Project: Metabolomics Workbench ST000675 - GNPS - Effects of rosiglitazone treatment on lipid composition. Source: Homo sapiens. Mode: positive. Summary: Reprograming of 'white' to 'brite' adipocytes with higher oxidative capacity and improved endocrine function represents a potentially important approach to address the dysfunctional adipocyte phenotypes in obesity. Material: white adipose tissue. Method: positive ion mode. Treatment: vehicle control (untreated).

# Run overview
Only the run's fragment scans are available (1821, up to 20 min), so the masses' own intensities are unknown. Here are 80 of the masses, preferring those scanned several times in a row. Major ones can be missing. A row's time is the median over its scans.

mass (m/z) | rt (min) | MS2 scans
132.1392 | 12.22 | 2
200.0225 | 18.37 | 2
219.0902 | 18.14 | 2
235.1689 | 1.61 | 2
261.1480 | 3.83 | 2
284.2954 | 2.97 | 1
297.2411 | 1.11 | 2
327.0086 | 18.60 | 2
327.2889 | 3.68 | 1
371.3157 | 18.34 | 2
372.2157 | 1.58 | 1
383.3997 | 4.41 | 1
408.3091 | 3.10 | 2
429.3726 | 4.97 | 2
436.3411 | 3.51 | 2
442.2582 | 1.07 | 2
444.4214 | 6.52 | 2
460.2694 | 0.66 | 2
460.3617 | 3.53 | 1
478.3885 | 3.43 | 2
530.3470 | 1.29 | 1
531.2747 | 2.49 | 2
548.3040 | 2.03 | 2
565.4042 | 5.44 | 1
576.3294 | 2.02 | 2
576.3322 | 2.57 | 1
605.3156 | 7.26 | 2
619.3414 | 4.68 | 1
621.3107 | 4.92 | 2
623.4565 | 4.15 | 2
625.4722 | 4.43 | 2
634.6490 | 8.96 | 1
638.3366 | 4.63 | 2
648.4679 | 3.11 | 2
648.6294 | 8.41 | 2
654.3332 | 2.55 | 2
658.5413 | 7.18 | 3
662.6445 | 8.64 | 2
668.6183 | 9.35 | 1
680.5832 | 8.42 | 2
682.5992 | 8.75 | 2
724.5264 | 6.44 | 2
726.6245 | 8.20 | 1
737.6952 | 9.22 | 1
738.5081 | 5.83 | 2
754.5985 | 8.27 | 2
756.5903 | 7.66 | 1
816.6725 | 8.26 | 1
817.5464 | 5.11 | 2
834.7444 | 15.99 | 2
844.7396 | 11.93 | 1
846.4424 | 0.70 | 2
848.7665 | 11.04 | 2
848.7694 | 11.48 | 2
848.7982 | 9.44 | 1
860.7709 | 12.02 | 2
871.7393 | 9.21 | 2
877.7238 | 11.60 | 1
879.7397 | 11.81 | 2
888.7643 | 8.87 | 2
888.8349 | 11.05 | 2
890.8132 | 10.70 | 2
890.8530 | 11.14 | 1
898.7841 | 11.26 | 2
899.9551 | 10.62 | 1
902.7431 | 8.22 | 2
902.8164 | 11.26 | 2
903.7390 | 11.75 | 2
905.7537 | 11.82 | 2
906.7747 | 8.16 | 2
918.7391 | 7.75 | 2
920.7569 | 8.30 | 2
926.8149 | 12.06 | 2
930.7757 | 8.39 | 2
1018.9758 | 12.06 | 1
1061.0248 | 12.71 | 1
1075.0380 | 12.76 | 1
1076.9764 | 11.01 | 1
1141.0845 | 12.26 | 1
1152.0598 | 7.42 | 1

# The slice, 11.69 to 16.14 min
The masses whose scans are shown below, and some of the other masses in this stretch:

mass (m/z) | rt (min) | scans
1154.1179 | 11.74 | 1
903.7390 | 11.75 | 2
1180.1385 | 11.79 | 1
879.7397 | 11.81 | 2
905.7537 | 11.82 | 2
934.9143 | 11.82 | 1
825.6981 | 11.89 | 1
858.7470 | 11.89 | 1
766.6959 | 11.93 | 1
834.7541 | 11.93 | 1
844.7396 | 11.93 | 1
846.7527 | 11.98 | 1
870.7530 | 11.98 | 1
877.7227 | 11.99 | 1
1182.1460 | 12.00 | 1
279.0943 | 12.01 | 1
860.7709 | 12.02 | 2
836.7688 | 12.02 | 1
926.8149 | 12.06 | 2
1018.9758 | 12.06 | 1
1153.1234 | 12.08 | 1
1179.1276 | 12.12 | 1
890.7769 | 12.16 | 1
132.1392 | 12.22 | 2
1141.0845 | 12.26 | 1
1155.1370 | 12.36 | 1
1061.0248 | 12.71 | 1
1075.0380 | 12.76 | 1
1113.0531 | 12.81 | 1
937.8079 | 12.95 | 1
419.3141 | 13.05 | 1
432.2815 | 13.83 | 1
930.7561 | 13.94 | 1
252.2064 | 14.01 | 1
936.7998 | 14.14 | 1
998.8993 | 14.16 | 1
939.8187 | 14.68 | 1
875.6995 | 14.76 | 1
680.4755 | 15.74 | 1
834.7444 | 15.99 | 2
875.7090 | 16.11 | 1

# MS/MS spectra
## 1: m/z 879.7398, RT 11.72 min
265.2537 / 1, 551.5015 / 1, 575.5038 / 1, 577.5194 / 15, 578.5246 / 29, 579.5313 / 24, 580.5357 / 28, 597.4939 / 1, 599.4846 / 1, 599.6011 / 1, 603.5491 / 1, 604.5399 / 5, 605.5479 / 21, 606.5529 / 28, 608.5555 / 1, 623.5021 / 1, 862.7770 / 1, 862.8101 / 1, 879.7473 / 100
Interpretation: Best ion formula, uncertain: C55H100NaO6+. The call may need more than this one scan.
Peak formulas, by exact mass: m/z 879.7473 C55H100NaO6+ precursor; m/z 605.5479 C37H74NaO4+; m/z 579.5313 C35H72NaO4+

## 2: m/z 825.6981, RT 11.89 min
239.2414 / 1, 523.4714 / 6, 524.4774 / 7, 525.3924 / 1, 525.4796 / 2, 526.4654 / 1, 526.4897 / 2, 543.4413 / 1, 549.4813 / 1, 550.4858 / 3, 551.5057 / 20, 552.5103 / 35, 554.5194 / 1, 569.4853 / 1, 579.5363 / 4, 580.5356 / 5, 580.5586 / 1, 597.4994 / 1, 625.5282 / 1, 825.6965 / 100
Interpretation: Likely formula C53H92O6 ([M+H]+, ion C53H93O6+).
Peak formulas, by exact mass: m/z 825.6965 C53H93O6+ precursor; m/z 579.5363 C37H71O4+; m/z 551.5057 C35H67O4+; m/z 523.4714 C33H63O4+

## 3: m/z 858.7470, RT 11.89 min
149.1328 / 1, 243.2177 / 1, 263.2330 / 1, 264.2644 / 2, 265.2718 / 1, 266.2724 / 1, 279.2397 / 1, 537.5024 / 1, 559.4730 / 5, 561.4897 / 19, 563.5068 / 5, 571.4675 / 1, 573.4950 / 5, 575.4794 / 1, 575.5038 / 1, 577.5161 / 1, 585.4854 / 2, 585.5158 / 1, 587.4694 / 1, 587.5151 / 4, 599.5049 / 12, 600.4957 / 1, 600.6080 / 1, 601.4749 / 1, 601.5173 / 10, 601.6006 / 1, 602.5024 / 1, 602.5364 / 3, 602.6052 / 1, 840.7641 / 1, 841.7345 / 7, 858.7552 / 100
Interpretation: The ion is C54H100NO6+. Likely class: Glycerolipids.
Peak formulas, by exact mass: m/z 858.7552 C54H100NO6+ precursor; m/z 841.7345 C54H97O6+ (loss of NH3); m/z 602.5364 C35H72NO6+; m/z 601.5173 C39H69O4+; m/z 600.6080 C41H78NO+; m/z 599.5049 C39H67O4+; m/z 587.4694 C37H63O5+; m/z 575.5038 C37H67O4+; m/z 563.5068 C36H67O4+; m/z 561.4897 C36H65O4+; m/z 559.4730 C36H63O4+; m/z 537.5024 C38H65O+

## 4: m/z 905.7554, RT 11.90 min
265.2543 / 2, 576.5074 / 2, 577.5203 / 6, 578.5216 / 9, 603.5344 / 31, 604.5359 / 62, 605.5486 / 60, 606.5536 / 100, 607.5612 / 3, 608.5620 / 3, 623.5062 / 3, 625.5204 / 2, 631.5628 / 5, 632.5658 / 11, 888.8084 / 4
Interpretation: Best ion formula, uncertain: C59H101O6+. This ion alone may not settle the call.

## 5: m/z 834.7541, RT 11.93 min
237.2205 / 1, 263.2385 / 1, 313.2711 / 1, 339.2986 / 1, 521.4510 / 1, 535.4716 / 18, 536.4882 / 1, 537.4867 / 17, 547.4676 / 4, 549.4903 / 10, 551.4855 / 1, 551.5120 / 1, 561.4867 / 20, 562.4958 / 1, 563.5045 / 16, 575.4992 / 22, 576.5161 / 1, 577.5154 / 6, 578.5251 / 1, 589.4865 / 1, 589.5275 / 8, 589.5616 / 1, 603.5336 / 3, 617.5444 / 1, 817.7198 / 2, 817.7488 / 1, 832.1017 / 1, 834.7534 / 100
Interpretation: The ion is C52H100NO6+. Likely class: Glycerolipids.
Peak formulas, by exact mass: m/z 834.7534 C52H100NO6+ precursor; m/z 603.5336 C39H71O4+; m/z 563.5045 C36H67O4+; m/z 561.4867 C36H65O4+; m/z 549.4903 C35H65O4+; m/z 537.4867 C34H65O4+; m/z 535.4716 C34H63O4+; m/z 263.2385 C18H31O+

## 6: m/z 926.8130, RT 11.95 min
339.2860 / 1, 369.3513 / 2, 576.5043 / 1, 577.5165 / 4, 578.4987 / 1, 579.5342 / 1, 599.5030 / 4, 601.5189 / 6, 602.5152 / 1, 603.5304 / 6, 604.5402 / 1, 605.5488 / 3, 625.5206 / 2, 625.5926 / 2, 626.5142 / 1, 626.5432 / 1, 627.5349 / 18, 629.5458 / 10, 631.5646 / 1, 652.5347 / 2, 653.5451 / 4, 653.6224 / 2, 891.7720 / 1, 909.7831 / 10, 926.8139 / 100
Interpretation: The ion is C59H108NO6+.

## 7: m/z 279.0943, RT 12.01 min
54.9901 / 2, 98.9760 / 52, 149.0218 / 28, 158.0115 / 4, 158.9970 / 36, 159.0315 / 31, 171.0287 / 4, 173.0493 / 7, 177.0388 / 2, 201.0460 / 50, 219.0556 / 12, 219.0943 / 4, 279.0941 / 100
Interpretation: The ion is C18H16OP+. Much of the strong signal is not assigned to this ion.

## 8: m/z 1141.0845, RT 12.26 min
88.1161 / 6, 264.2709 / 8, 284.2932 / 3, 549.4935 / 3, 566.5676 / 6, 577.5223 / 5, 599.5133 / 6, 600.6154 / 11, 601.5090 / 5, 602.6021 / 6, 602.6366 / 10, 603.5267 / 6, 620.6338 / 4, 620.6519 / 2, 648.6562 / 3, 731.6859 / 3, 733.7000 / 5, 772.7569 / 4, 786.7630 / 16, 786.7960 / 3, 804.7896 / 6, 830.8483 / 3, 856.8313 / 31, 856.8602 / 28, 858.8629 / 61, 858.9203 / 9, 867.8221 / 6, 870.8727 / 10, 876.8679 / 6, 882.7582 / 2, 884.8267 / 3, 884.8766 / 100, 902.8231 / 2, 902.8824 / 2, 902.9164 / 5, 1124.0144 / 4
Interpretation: Best ion formula, uncertain: C74H142NO6+. Likely class: Glycerolipids.
Peak formulas, by exact mass: m/z 884.8766 C59H114NO3+; m/z 867.8221 C58H107O4+; m/z 858.8629 C57H112NO3+; m/z 856.8313 C53H110NO6+; m/z 264.2709 C18H34N+

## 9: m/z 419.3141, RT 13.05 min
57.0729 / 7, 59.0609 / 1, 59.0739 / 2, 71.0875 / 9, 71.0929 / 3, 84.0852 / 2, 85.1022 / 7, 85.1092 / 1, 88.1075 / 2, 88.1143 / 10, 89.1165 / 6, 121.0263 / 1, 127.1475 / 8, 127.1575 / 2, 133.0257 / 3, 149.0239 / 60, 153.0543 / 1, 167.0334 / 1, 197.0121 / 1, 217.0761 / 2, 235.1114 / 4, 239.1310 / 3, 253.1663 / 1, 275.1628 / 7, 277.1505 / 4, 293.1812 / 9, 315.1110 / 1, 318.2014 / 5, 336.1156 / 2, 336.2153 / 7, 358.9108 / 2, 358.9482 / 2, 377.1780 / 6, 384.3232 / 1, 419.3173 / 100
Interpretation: Small ions: 127.1475 C9H19+, 85.1022 C6H13+. No confident formula. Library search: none.

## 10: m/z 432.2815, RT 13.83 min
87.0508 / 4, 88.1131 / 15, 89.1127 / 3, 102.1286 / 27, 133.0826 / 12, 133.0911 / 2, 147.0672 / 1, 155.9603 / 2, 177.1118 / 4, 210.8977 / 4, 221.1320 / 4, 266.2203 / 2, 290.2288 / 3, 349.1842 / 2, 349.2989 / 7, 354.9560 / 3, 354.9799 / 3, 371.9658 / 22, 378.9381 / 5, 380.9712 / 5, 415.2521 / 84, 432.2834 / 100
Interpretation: Small ions: 102.1286 C6H16N+, 88.1131 C5H14N+. No confident formula. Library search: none.

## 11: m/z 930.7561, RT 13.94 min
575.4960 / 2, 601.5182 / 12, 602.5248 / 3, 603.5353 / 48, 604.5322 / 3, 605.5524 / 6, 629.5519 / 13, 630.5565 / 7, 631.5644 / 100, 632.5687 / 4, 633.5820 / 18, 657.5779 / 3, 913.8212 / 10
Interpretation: Best ion formula, uncertain: C60H100NO6+.
Peak formulas, by exact mass: m/z 633.5820 C41H77O4+; m/z 631.5644 C41H75O4+; m/z 629.5519 C41H73O4+; m/z 605.5524 C39H73O4+; m/z 603.5353 C39H71O4+; m/z 601.5182 C39H69O4+

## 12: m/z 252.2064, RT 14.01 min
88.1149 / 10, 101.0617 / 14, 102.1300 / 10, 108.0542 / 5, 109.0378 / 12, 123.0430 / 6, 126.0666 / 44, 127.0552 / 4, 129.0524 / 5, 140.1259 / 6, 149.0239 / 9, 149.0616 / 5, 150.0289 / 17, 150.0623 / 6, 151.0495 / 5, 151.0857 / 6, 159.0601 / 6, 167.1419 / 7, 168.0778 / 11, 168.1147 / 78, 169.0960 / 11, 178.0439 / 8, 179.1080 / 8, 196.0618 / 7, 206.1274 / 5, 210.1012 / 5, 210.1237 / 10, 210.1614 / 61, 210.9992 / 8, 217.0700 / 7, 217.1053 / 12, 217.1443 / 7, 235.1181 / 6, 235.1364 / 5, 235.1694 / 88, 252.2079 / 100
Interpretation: Mass differences fit C3H6 to 210.1614. Candidate ion formulas, none certain: C14H26N3O+ 0.15. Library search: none.

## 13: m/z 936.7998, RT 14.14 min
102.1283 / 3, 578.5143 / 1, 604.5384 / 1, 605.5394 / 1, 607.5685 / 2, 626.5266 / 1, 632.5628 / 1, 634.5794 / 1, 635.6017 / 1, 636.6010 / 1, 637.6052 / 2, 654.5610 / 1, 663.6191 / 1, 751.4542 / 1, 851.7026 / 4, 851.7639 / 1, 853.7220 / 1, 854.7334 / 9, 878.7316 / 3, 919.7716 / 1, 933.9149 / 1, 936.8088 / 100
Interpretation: Best ion formula, uncertain: C60H106NO6+.
Peak formulas, by exact mass: m/z 936.8088 C60H106NO6+ precursor; m/z 919.7716 C60H103O6+ (loss of NH3); m/z 878.7316 C56H96NO6+ (loss of C4H10); m/z 854.7334 C55H98O6+•; m/z 851.7026 C54H93NO6+•; m/z 634.5794 C40H76NO4+; m/z 632.5628 C40H74NO4+; m/z 626.5266 C41H70O4+•; m/z 607.5685 C39H75O4+; m/z 578.5143 C36H68NO4+

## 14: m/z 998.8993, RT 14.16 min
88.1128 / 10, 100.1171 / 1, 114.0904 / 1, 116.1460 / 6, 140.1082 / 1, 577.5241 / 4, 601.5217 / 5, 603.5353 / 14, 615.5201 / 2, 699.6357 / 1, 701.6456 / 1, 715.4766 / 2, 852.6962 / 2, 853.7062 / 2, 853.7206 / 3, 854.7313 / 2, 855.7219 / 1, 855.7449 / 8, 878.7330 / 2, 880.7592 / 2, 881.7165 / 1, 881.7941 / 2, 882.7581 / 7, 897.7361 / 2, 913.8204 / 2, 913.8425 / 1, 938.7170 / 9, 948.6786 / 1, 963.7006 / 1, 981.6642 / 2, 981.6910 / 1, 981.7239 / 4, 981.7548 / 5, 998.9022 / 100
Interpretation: Small ions: 140.1082 C8H14NO+, 88.1128 C5H14N+. No confident formula. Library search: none.

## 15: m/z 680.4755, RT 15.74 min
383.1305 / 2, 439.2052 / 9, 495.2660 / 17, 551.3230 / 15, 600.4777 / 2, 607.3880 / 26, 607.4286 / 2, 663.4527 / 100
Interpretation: [M+NH4]+ of C42H63O4P; probably Tris(2,4-di-tert-butylphenyl)phosphate, CC(C)(C)c1ccc(OP(=O)(Oc2ccc(C(C)(C)C)cc2C(C)(C)C)Oc2ccc(C(C)(C)C)cc2C(C)(C)C)c(C(C)(C)C)c1 or a near isomer. Likely class: Organic phosphoric acids and derivatives.
Peak formulas, by exact mass: m/z 663.4527 C42H64O4P+ (loss of NH3); m/z 495.2660 C30H40O4P+ (loss of C12H27N); m/z 439.2052 C26H32O4P+
Candidates for C42H63O4P [M+NH4]+, with the chance of each: Tris(2,4-di-tert-butylphenyl)phosphate, CC(C)(C)c1ccc(OP(=O)(Oc2ccc(C(C)(C)C)cc2C(C)(C)C)Oc2ccc(C(C)(C)C)cc2C(C)(C)C)c(C(C)(C)C)c1 (36%); tris(3,5-ditert-butylphenyl) phosphate, CC(C)(C)c1cc(OP(=O)(Oc2cc(C(C)(C)C)cc(C(C)(C)C)c2)Oc2cc(C(C)(C)C)cc(C(C)(C)C)c2)cc(C(C)(C)C)c1 (4%); other (60%)

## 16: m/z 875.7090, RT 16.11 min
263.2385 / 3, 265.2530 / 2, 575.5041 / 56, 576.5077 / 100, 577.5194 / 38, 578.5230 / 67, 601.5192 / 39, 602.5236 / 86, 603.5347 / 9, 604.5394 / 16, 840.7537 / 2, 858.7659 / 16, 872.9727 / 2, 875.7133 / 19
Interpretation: Best ion formula, uncertain: C55H96NaO6+. The call may need more than this one scan.

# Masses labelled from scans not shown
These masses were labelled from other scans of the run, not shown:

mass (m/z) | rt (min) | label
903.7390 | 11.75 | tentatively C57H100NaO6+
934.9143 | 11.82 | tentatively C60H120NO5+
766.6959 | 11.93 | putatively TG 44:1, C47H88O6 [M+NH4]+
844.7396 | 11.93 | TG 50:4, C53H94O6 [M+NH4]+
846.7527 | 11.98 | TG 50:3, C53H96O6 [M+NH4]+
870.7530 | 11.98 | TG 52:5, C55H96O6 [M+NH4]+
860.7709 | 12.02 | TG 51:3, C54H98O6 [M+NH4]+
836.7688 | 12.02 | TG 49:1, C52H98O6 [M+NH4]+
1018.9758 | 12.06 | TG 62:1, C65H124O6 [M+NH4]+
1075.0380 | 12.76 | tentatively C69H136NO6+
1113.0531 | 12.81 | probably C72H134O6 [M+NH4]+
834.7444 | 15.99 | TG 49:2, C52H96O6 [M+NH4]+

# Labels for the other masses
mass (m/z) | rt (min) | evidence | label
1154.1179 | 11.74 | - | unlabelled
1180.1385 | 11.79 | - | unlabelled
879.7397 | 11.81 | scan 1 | tentatively C55H100NaO6+
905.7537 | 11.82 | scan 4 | tentatively C59H101O6+
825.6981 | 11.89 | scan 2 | probably C53H92O6 [M+H]+
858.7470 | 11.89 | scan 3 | C54H100NO6+
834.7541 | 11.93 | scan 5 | C52H100NO6+
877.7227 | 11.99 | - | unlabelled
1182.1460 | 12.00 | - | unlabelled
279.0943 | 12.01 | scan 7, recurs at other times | probably C18H16OP+ (the spectrum may be mixed) (perhaps background, or a peak's tail)
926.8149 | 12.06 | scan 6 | probably C59H108NO6+
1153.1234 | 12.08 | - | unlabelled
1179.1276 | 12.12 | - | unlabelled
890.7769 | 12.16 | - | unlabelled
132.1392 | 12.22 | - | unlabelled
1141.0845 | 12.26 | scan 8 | tentatively C74H142NO6+
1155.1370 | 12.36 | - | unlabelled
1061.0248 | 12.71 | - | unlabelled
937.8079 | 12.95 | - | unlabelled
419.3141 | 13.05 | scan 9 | unlabelled
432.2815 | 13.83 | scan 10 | unlabelled
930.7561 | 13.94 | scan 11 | tentatively C60H100NO6+
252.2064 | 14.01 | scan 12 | unlabelled
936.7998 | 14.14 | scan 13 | tentatively C60H106NO6+
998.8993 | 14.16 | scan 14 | unlabelled
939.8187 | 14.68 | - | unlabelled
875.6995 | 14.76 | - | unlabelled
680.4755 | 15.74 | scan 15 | likely Tris(2,4-di-tert-butylphenyl)phosphate or an isomer, C42H63O4P [M+NH4]+, usually a lab contaminant
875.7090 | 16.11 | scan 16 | tentatively C55H96NaO6+